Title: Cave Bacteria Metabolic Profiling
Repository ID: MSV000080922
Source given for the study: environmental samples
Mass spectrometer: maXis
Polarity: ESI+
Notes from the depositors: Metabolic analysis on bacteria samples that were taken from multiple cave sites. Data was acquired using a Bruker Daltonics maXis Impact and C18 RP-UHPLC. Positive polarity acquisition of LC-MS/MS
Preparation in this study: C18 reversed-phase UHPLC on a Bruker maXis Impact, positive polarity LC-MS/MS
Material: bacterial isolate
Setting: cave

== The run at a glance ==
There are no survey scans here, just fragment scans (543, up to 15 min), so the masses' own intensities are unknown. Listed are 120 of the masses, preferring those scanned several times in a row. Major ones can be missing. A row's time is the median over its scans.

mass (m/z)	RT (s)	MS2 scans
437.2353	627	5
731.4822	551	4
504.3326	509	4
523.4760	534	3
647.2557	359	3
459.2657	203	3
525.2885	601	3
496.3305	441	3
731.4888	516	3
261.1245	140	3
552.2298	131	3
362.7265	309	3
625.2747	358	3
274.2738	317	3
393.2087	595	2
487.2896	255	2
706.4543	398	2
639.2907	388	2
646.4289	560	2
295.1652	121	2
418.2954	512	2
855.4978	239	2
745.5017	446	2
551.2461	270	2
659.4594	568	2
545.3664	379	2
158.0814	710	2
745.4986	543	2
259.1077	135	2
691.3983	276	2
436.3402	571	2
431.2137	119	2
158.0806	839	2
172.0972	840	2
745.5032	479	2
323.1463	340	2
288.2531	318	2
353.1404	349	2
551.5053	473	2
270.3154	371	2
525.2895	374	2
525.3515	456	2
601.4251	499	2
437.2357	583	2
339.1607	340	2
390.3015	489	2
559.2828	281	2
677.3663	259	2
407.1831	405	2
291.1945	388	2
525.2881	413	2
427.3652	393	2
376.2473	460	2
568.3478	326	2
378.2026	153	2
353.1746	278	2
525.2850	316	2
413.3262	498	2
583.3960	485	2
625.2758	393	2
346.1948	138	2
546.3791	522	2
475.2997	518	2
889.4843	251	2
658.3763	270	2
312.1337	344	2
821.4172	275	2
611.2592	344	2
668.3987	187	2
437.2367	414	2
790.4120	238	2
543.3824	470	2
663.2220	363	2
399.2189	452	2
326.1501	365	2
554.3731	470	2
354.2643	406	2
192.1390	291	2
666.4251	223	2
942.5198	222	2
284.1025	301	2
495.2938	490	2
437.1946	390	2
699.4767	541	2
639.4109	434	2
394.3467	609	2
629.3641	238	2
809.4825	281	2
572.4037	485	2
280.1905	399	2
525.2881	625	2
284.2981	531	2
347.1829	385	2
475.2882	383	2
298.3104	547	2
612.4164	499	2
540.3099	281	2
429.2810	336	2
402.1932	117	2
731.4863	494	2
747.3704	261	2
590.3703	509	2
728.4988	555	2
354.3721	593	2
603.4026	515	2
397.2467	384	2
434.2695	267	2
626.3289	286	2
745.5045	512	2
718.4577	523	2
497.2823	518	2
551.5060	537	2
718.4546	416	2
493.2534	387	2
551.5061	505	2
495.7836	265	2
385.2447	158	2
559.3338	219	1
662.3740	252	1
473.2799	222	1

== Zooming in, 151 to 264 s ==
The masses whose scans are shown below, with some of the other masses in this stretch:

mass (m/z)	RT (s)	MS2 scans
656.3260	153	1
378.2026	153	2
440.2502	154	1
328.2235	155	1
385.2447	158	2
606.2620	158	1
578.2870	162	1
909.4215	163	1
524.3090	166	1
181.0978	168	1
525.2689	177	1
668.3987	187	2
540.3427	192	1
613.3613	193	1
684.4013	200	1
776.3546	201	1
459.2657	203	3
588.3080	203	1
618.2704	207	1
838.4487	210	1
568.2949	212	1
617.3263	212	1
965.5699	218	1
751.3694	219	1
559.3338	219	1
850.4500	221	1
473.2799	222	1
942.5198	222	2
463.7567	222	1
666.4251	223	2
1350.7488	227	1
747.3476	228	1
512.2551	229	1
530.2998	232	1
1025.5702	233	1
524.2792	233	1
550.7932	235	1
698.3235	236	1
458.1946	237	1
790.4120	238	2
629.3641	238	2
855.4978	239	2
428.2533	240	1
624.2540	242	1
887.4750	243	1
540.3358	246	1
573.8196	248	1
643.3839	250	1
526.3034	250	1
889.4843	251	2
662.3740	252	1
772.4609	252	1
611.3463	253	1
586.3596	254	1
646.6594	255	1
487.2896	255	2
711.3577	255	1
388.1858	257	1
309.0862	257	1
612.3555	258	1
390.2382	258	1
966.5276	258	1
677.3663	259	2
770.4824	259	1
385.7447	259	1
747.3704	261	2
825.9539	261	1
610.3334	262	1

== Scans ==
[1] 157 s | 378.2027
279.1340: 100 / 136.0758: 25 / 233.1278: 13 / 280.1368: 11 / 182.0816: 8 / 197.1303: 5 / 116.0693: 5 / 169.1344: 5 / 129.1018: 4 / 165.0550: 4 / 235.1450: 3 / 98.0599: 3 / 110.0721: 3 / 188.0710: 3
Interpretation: Tentatively Val-Pro-Tyr, CC(C)C(N)C(=O)N1CCCC1C(=O)NC(Cc1ccc(O)cc1)C(=O)O or a related isomer (C19H27N3O5, [M+H]+). Class: Carboxylic acids and derivatives.
Annotated peaks:
  279.1340: C14H19N2O4+
  233.1278: C13H17N2O2+
  182.0816: C9H12NO3+
  169.1344: C9H17N2O+
  136.0758: C8H10NO+
  129.1018: C6H13N2O+
  116.0693: C5H10NO2+

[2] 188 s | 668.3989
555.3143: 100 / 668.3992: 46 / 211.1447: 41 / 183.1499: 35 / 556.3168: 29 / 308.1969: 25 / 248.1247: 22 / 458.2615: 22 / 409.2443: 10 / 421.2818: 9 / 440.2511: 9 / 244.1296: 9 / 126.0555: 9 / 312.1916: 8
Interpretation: Tentatively CCC(C)C(N)C(=O)N1CCCC1C(=O)N1CCCC1C(=O)NC(CC(C)C)C(=O)NC(C(=O)NC(CCC(N)=O)C(=O)O)C(C)O or a related isomer (C31H53N7O9, [M+H]+).
Annotated peaks:
  668.3992: C31H54N7O9+ precursor
  308.1969: C16H26N3O3+
  211.1447: C11H19N2O2+
  183.1499: C10H19N2O+
  126.0555: C6H8NO2+
Structure candidates for C31H53N7O9 [M+H]+, most likely first:
  CCC(C)C(N)C(=O)N1CCCC1C(=O)N1CCCC1C(=O)NC(CC(C)C)C(=O)NC(C(=O)NC(CCC(N)=O)C(=O)O)C(C)O: 37%
  CCC(C)C(N)C(=O)N1CCCC1C(=O)N1CCCC1C(=O)NC(C(=O)NC(C(=O)NC(CCC(N)=O)C(=O)O)C(C)O)C(C)CC (in silico): 3%
  none of these: 60%

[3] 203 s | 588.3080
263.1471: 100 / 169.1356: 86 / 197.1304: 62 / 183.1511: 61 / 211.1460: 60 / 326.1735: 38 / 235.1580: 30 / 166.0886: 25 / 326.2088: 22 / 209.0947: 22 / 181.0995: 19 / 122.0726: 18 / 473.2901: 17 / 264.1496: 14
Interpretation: Tentatively CC(C)C(NC(=O)C1CCCN1)C(=O)NC(CCC(=O)O)C(=O)N1CCCC1C(=O)NC(Cc1ccccc1)C(=O)O or a related isomer (C29H41N5O8, [M+H]+).
Annotated peaks:
  263.1471: C12H23O6+
  235.1580: C12H19N4O+
  183.1511: C10H19N2O+
  181.0995: C14H13+
  169.1356: C9H17N2O+
Structure candidates for C29H41N5O8 [M+H]+, most likely first:
  CC(C)C(NC(=O)C1CCCN1)C(=O)NC(CCC(=O)O)C(=O)N1CCCC1C(=O)NC(Cc1ccccc1)C(=O)O: 12%
  none of these: 88%

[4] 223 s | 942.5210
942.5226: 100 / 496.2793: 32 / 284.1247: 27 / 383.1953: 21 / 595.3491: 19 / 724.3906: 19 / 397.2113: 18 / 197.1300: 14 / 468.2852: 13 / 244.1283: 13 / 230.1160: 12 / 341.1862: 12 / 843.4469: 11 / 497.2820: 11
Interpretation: Ion C42H72N9O15+, likely [M+H]+ of C42H71N9O15; structure open. A better scan would help confirm this.
Annotated peaks:
  942.5226: C42H72N9O15+ precursor
  843.4469: C37H63N8O14+
  197.1300: C10H17N2O2+

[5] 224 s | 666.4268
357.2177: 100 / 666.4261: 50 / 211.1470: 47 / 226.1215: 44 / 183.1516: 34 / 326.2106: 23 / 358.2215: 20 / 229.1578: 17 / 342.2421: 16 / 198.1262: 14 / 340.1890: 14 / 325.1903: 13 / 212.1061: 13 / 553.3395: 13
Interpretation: Unknown.

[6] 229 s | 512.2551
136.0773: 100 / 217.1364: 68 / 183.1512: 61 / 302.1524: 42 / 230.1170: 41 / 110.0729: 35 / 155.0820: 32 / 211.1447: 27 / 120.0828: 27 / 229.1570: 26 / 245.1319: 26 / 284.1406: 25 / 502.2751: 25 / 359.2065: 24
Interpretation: Not annotated.

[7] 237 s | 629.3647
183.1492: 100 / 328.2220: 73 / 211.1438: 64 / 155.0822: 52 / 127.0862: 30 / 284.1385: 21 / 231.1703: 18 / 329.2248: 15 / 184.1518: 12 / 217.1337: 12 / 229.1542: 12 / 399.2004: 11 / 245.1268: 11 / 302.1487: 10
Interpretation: Tentatively CCC(C)C(NC(=O)C1CCCN1C(=O)C(Cc1ccccc1)NC(=O)C1CCCN1C(=O)CN)C(=O)NC(C(=O)O)C(C)C or a related isomer (C32H48N6O7, [M+H]+).
Annotated peaks:
  231.1703: C11H23N2O3+
  229.1542: C11H21N2O3+
  217.1337: C13H17N2O+
  211.1438: C11H19N2O2+
  183.1492: C10H19N2O+
  155.0822: C7H11N2O2+
  127.0862: C6H11N2O+
Structure candidates for C32H48N6O7 [M+H]+, most likely first:
  CCC(C)C(NC(=O)C1CCCN1C(=O)C(Cc1ccccc1)NC(=O)C1CCCN1C(=O)CN)C(=O)NC(C(=O)O)C(C)C: 42%
  CC(C)CC(NC(=O)C1CCCN1C(=O)C(Cc1ccccc1)NC(=O)C1CCCN1C(=O)CN)C(=O)NC(C(=O)O)C(C)C (in silico): 7%
  none of these: 51%

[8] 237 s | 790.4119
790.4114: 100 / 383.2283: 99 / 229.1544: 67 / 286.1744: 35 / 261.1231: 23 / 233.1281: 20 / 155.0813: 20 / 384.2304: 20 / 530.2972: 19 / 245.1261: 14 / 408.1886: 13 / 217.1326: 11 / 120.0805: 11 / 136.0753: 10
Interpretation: [M+H]+ of C41H55N7O9; probably CCC(C)C(NC(=O)C1CCCN1C(=O)CNC(=O)C1CCCN1C(=O)C(Cc1ccccc1)NC(=O)C1CCCN1C(=O)C(N)Cc1ccc(O)cc1)C(=O)O or a near isomer.
Annotated peaks:
  790.4114: C41H56N7O9+ precursor
  261.1231: C14H17N2O3+
  233.1281: C13H17N2O2+
  229.1544: C11H21N2O3+
  217.1326: C13H17N2O+
  155.0813: C7H11N2O2+
  136.0753: C8H10NO+
  120.0805: C8H10N+

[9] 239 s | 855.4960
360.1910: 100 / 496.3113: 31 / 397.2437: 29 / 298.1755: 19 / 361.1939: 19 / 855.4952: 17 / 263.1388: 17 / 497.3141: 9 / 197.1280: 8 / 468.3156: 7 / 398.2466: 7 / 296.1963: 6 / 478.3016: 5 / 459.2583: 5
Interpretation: Tentatively CC(C)C(NC(=O)C(NC(=O)C1CCCN1C(=O)C(N)C(C)O)C(C)C)C(=O)NC(C(=O)N1CCCC1C(=O)N1CCCC1C(=O)NC(Cc1ccccc1)C(=O)O)C(C)C or a related isomer (C43H66N8O10, [M+H]+).

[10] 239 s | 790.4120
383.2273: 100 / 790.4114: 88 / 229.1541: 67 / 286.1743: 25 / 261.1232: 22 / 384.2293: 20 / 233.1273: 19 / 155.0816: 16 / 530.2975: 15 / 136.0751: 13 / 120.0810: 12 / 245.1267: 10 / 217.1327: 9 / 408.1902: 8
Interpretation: [M+H]+ of C41H55N7O9; probably CCC(C)C(NC(=O)C1CCCN1C(=O)CNC(=O)C1CCCN1C(=O)C(Cc1ccccc1)NC(=O)C1CCCN1C(=O)C(N)Cc1ccc(O)cc1)C(=O)O or a near isomer.
Annotated peaks:
  790.4114: C41H56N7O9+ precursor
  261.1232: C14H17N2O3+
  229.1541: C11H21N2O3+
  217.1327: C13H17N2O+
  155.0816: C7H11N2O2+
  136.0751: C8H10NO+
  120.0810: C8H10N+

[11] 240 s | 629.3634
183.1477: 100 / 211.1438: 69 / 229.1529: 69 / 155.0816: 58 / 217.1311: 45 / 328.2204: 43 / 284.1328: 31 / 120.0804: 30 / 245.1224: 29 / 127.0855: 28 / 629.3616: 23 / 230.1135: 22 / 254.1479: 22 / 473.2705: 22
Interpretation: Tentatively CCC(C)C(NC(=O)C1CCCN1C(=O)C(Cc1ccccc1)NC(=O)C1CCCN1C(=O)CN)C(=O)NC(C(=O)O)C(C)C or a related isomer (C32H48N6O7, [M+H]+).
Annotated peaks:
  629.3616: C32H49N6O7+ precursor
  230.1135: C9H16N3O4+
  229.1529: C11H21N2O3+
  211.1438: C11H19N2O2+
  155.0816: C7H11N2O2+
  120.0804: C8H10N+
Structure candidates for C32H48N6O7 [M+H]+, most likely first:
  CCC(C)C(NC(=O)C1CCCN1C(=O)C(Cc1ccccc1)NC(=O)C1CCCN1C(=O)CN)C(=O)NC(C(=O)O)C(C)C: 33%
  CC(C)CC(NC(=O)C1CCCN1C(=O)C(Cc1ccccc1)NC(=O)C1CCCN1C(=O)CN)C(=O)NC(C(=O)O)C(C)C (in silico): 4%
  none of these: 63%

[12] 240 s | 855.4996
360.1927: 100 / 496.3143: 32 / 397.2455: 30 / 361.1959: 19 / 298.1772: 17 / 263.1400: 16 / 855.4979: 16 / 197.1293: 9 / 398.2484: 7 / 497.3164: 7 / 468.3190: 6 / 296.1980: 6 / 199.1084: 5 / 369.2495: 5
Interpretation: Tentatively CC(C)C(NC(=O)C(NC(=O)C1CCCN1C(=O)C(N)C(C)O)C(C)C)C(=O)NC(C(=O)N1CCCC1C(=O)N1CCCC1C(=O)NC(Cc1ccccc1)C(=O)O)C(C)C or a related isomer (C43H66N8O10, [M+H]+).
Annotated peaks:
  855.4979: C43H67N8O10+ precursor
  263.1400: C14H19N2O3+
  199.1084: C9H15N2O3+
  197.1293: C10H17N2O2+

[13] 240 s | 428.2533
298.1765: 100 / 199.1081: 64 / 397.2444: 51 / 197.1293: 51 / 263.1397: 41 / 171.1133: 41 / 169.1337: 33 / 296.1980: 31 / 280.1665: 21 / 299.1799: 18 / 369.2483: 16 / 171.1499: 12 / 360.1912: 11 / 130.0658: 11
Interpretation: Mass differences fit C5H8 to 360.1912. Tentative formulas, best first: C24H34N3O4+, score 0.24.

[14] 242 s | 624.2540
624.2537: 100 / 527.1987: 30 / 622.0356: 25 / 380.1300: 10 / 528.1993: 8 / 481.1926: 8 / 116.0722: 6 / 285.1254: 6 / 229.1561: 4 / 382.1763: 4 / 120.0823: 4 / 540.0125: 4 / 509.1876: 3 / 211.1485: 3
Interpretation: Ion C29H39N5NaO7S+, likely [M+Na]+ of C29H39N5O7S; structure open. A better scan would help confirm this.
Annotated peaks:
  624.2537: C29H39N5NaO7S+ precursor
  120.0823: C8H10N+
  116.0722: C5H10NO2+

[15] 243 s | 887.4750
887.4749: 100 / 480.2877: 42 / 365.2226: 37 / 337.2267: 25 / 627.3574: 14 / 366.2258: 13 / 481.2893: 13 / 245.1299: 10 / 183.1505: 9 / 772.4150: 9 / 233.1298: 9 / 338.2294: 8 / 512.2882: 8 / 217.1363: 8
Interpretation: Ion C46H63N8O10+, likely [M+H]+ of C46H62N8O10; structure open.
Annotated peaks:
  887.4749: C46H63N8O10+ precursor
  233.1298: C13H17N2O2+
  217.1363: C13H17N2O+
  183.1505: C10H19N2O+

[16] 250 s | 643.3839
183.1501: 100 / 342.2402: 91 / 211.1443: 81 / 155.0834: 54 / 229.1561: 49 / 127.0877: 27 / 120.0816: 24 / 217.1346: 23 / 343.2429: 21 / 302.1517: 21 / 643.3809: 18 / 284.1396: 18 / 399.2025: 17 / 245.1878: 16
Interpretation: Ion C33H51N6O7+, likely [M+H]+ of C33H50N6O7; structure open.
Annotated peaks:
  643.3809: C33H51N6O7+ precursor
  284.1396: C16H18N3O2+
  217.1346: C13H17N2O+
  211.1443: C11H19N2O2+
  183.1501: C10H19N2O+
  155.0834: C7H11N2O2+
  127.0877: C6H11N2O+
  120.0816: C8H10N+
Structure candidates for C33H50N6O7 [M+H]+, most likely first:
  CCC(C)C(NC(=O)C(NC(=O)C1CCCN1C(=O)C(Cc1ccccc1)NC(=O)C1CCCN1C(=O)CN)C(C)CC)C(=O)O: 9%
  CCC(C)C(NC(=O)C1CCCN1C(=O)C(Cc1ccccc1)NC(=O)C1CCCN1C(=O)CN)C(=O)NC(CC(C)C)C(=O)O: 3%
  none of these: 88%

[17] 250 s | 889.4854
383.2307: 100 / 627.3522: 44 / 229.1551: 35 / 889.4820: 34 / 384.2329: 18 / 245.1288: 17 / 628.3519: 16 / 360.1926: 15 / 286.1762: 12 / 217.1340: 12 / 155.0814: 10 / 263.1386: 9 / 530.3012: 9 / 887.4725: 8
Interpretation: Tentatively CCC(C)C(NC(=O)C1CCCN1C(=O)CNC(=O)C1CCCN1C(=O)C(Cc1ccccc1)NC(=O)C1CCCN1C(=O)C(Cc1ccc(O)cc1)NC(=O)C(N)C(C)C)C(=O)O or a related isomer (C46H64N8O10, [M+H]+). Class: Carboxylic acids and derivatives.
Annotated peaks:
  889.4820: C46H65N8O10+ precursor
  229.1551: C11H21N2O3+
  217.1340: C13H17N2O+
  155.0814: C7H11N2O2+
Structure candidates for C46H64N8O10 [M+H]+, most likely first:
  CCC(C)C(NC(=O)C1CCCN1C(=O)CNC(=O)C1CCCN1C(=O)C(Cc1ccccc1)NC(=O)C1CCCN1C(=O)C(Cc1ccc(O)cc1)NC(=O)C(N)C(C)C)C(=O)O: 38%
  none of these: 62%

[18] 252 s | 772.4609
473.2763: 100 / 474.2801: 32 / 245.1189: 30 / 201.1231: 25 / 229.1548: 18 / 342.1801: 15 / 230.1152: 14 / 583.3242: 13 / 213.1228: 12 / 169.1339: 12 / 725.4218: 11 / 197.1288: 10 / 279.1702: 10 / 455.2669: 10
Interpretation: Ion C39H62N7O9+, likely [M+H]+ of C39H61N7O9; structure open. A better scan would help confirm this.
Annotated peaks:
  725.4218: C38H57N6O8+
  279.1702: C15H23N2O3+
  229.1548: C11H21N2O3+
  213.1228: C10H17N2O3+
  201.1231: C9H17N2O3+
  197.1288: C10H17N2O2+
  169.1339: C9H17N2O+

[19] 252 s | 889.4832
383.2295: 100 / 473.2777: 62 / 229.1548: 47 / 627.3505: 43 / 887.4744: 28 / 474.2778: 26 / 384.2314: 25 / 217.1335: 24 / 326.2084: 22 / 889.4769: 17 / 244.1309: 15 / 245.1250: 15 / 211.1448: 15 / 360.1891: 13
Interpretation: Ion formula probably C46H65N8O10+.
Annotated peaks:
  217.1335: C13H17N2O+
  211.1448: C11H19N2O2+
Structure candidates for C46H64N8O10 [M+H]+, most likely first:
  CCC(C)C(NC(=O)C1CCCN1C(=O)CNC(=O)C1CCCN1C(=O)C(Cc1ccccc1)NC(=O)C1CCCN1C(=O)C(Cc1ccc(O)cc1)NC(=O)C(N)C(C)C)C(=O)O: 9%
  Nostophycin, CCC(C)C1NC(=O)C(Cc2ccccc2)NC(=O)C2CCCN2C(=O)CNC(=O)C(CCC(N)=O)NC(=O)C(O)C(CC(O)CCCc2ccccc2)NC(=O)C2CCCN2C1=O: 3%
  none of these: 88%

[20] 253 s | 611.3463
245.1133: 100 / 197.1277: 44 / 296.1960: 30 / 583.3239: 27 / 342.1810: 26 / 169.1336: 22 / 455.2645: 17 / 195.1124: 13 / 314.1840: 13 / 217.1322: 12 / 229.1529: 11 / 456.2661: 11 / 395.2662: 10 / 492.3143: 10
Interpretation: No confident match or formula.

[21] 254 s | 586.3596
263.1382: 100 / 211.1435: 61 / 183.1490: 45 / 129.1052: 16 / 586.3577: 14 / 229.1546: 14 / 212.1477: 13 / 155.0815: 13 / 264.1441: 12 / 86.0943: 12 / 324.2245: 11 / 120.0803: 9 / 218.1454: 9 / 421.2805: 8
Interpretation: Ion formula probably C31H48N5O6+.
Annotated peaks:
  586.3577: C31H48N5O6+ precursor
  324.2245: C12H30N5O5+
  229.1546: C11H21N2O3+
  211.1435: C11H19N2O2+
  183.1490: C10H19N2O+
  155.0815: C7H11N2O2+
  120.0803: C8H10N+
Structure candidates for C31H47N5O6 [M+H]+, most likely first:
  CC(C)CC(N)C(=O)N1CCCC1C(=O)NC(CC(C)C)C(=O)N1CCCC1C(=O)NC(Cc1ccccc1)C(=O)O: 10%
  CCC(C)C(NC(=O)C1CCCN1C(=O)C(N)CC(C)C)C(=O)N1CCCC1C(=O)NC(Cc1ccccc1)C(=O)O (in silico): 8%
  none of these: 82%

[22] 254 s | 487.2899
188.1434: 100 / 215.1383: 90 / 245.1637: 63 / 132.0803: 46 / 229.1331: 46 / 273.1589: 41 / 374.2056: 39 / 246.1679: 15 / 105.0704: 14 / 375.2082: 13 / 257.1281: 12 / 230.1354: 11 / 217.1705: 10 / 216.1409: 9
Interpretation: Ion C26H39N4O5+, likely [M+H]+ of C26H38N4O5; structure open.
Annotated peaks:
  374.2056: C20H28N3O4+
  257.1281: C15H17N2O2+
  229.1331: C14H17N2O+
  217.1705: C14H21N2+
  215.1383: C10H19N2O3+
  188.1434: C13H18N+
  132.0803: C9H10N+
  105.0704: C8H9+

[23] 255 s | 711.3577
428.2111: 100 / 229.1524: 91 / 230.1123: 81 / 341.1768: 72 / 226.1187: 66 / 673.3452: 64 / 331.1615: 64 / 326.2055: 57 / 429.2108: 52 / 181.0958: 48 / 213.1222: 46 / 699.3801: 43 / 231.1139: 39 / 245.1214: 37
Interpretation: No confident match or formula.

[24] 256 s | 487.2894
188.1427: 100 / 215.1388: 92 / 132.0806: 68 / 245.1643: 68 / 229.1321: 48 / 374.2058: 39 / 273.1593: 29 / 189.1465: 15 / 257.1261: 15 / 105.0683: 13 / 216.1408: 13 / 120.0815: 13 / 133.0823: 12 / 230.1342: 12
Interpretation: Ion C26H39N4O5+, likely [M+H]+ of C26H38N4O5; structure open.
Annotated peaks:
  374.2058: C20H28N3O4+
  273.1593: C16H21N2O2+
  245.1643: C15H21N2O+
  215.1388: C10H19N2O3+
  188.1427: C13H18N+
  132.0806: C9H10N+
  120.0815: C8H10N+
  105.0683: C8H9+

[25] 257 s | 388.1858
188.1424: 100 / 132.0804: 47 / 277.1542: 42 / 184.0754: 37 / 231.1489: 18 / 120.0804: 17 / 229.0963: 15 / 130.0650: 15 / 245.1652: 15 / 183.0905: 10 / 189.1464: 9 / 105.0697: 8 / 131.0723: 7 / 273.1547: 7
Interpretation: Tentative formulas, best first: C20H26N3O5+, score 0.51. If right, neutral C20H25N3O5, [M+H]+. Under C20H26N3O5+: fragments: 277.1542 C15H21N2O3+, 245.1652 C15H21N2O+, 231.1489 C14H19N2O+, 229.0963 C13H13N2O2+, 188.1424 C13H18N+, 184.0754 C12H10NO+, 183.0905 C12H11N2+, 132.0804 C9H10N+, 130.0650 C9H8N+, 120.0804 C8H10N+, 105.0697 C8H9+.

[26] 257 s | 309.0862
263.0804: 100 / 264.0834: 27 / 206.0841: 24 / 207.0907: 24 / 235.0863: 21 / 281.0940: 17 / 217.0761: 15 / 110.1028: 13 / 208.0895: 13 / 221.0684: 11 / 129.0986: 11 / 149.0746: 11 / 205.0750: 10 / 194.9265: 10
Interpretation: Ion formula probably C17H13N2O4+.
Annotated peaks:
  281.0940: C16H13N2O3+
  263.0804: C16H11N2O2+
  235.0863: C15H11N2O+
  217.0761: C15H9N2+
  207.0907: C14H11N2+
  205.0750: C14H9N2+
Structure candidates for C17H12N2O4 [M+H]+, most likely first:
  Flazin, O=C(O)c1cc2c([nH]c3ccccc32)c(-c2ccc(CO)o2)n1: 50%
  none of these: 50%

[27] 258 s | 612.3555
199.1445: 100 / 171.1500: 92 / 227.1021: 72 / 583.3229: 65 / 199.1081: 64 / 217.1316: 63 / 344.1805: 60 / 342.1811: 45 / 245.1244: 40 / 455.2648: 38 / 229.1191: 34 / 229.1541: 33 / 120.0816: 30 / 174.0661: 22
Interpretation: No annotation.

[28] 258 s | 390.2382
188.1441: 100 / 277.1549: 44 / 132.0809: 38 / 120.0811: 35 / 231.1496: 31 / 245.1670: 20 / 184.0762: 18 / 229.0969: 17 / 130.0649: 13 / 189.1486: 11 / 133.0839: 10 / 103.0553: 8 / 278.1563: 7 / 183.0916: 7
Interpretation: Ion formula probably C21H32N3O4+.
Annotated peaks:
  277.1549: C15H21N2O3+
  245.1670: C15H21N2O+
  231.1496: C14H19N2O+
  229.0969: C13H13N2O2+
  188.1441: C13H18N+
  184.0762: C12H10NO+
  183.0916: C12H11N2+
  132.0809: C9H10N+
  130.0649: C9H8N+
  120.0811: C8H10N+
  103.0553: C8H7+

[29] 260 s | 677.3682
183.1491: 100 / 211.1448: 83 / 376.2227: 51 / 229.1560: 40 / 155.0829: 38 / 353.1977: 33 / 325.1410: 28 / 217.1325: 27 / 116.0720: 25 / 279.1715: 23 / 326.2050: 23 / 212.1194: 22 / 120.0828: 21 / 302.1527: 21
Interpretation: Ion C36H49N6O7+, likely [M+H]+ of C36H48N6O7; structure open.
Annotated peaks:
  229.1560: C11H21N2O3+
  217.1325: C13H17N2O+
  212.1194: C13H14N3+
  211.1448: C11H19N2O2+
  183.1491: C10H19N2O+
  155.0829: C7H11N2O2+
  120.0828: C8H10N+
  116.0720: C5H10NO2+
Structure candidates for C36H48N6O7 [M+H]+, most likely first:
  CC(C)CC(NC(=O)C1CCCN1C(=O)C(Cc1ccccc1)NC(=O)C1CCCN1C(=O)CN)C(=O)NC(Cc1ccccc1)C(=O)O (in silico): 7%
  CCC(C)C(NC(=O)C1CCCN1C(=O)C(Cc1ccccc1)NC(=O)C1CCCN1C(=O)CN)C(=O)NC(Cc1ccccc1)C(=O)O (in silico): 4%
  none of these: 89%

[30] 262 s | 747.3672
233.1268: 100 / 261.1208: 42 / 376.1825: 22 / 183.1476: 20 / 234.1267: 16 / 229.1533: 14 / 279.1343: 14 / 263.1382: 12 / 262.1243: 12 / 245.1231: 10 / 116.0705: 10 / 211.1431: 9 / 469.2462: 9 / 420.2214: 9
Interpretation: Ion C39H51N6O9+, likely [M+H]+ of C39H50N6O9; structure open. A better scan would help confirm this.
Annotated peaks:
  234.1267: C17H16N+
  229.1533: C11H21N2O3+
  211.1431: C11H19N2O2+
  116.0705: C5H10NO2+

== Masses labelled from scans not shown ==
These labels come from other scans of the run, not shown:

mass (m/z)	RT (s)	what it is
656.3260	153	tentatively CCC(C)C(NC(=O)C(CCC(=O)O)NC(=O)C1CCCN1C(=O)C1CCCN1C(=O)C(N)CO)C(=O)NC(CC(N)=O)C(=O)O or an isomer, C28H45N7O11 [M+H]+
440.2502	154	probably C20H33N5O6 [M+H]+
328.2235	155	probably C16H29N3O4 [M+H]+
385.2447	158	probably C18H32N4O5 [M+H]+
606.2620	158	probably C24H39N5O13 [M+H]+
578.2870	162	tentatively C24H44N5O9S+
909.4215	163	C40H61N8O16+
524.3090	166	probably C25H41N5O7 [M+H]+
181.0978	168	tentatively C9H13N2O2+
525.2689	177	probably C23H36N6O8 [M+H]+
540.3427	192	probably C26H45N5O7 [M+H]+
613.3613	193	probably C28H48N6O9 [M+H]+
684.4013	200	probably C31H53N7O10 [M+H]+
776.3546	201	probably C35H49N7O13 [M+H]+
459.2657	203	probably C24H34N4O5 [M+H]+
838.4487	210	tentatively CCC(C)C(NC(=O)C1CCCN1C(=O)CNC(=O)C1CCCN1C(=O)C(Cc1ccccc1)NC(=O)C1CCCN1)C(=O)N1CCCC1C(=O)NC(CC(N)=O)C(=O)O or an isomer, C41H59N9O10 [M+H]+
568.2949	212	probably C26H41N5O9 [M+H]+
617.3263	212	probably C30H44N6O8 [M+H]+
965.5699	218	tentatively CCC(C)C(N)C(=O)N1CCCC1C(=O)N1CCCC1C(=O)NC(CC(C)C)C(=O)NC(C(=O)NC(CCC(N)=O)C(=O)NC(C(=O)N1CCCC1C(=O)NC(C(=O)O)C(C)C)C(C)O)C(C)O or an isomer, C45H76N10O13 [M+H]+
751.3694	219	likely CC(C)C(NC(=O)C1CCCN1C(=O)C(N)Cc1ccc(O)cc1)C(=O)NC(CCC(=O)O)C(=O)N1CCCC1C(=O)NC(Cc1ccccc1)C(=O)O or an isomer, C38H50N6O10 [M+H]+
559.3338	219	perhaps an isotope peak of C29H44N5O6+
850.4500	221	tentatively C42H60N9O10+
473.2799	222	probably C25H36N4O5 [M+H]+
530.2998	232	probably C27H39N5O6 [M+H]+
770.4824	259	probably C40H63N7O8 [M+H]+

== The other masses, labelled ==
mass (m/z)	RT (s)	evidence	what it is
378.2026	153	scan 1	tentatively Val-Pro-Tyr or an isomer, C19H27N3O5 [M+H]+
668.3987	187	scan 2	tentatively CCC(C)C(N)C(=O)N1CCCC1C(=O)N1CCCC1C(=O)NC(CC(C)C)C(=O)NC(C(=O)NC(CCC(N)=O)C(=O)O)C(C)O or an isomer, C31H53N7O9 [M+H]+
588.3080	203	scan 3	tentatively CC(C)C(NC(=O)C1CCCN1)C(=O)NC(CCC(=O)O)C(=O)N1CCCC1C(=O)NC(Cc1ccccc1)C(=O)O or an isomer, C29H41N5O8 [M+H]+
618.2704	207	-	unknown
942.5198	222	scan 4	probably C42H71N9O15 [M+H]+
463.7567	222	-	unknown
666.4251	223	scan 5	unknown
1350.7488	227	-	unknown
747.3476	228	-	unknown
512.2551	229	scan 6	unknown
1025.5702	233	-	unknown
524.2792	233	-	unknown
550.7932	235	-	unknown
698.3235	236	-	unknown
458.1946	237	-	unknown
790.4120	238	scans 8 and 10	likely CCC(C)C(NC(=O)C1CCCN1C(=O)CNC(=O)C1CCCN1C(=O)C(Cc1ccccc1)NC(=O)C1CCCN1C(=O)C(N)Cc1ccc(O)cc1)C(=O)O or an isomer, C41H55N7O9 [M+H]+
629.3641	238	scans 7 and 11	tentatively CCC(C)C(NC(=O)C1CCCN1C(=O)C(Cc1ccccc1)NC(=O)C1CCCN1C(=O)CN)C(=O)NC(C(=O)O)C(C)C or an isomer, C32H48N6O7 [M+H]+
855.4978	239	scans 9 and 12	tentatively CC(C)C(NC(=O)C(NC(=O)C1CCCN1C(=O)C(N)C(C)O)C(C)C)C(=O)NC(C(=O)N1CCCC1C(=O)N1CCCC1C(=O)NC(Cc1ccccc1)C(=O)O)C(C)C or an isomer, C43H66N8O10 [M+H]+
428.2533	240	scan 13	unknown
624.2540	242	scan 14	probably C29H39N5O7S [M+Na]+
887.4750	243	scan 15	probably C46H62N8O10 [M+H]+
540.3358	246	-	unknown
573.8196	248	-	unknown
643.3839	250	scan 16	probably C33H50N6O7 [M+H]+
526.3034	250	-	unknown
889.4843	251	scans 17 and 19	tentatively CCC(C)C(NC(=O)C1CCCN1C(=O)CNC(=O)C1CCCN1C(=O)C(Cc1ccccc1)NC(=O)C1CCCN1C(=O)C(Cc1ccc(O)cc1)NC(=O)C(N)C(C)C)C(=O)O or an isomer, C46H64N8O10 [M+H]+
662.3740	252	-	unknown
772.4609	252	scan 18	probably C39H61N7O9 [M+H]+
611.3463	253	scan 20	unknown
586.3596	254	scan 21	tentatively C31H48N5O6+
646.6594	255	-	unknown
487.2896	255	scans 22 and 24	probably C26H38N4O5 [M+H]+
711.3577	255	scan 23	unknown
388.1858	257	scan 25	unknown
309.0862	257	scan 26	tentatively C17H13N2O4+
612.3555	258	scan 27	unknown
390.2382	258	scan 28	tentatively C21H32N3O4+
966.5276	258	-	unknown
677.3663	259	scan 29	probably C36H48N6O7 [M+H]+
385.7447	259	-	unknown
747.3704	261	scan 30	probably C39H50N6O9 [M+H]+
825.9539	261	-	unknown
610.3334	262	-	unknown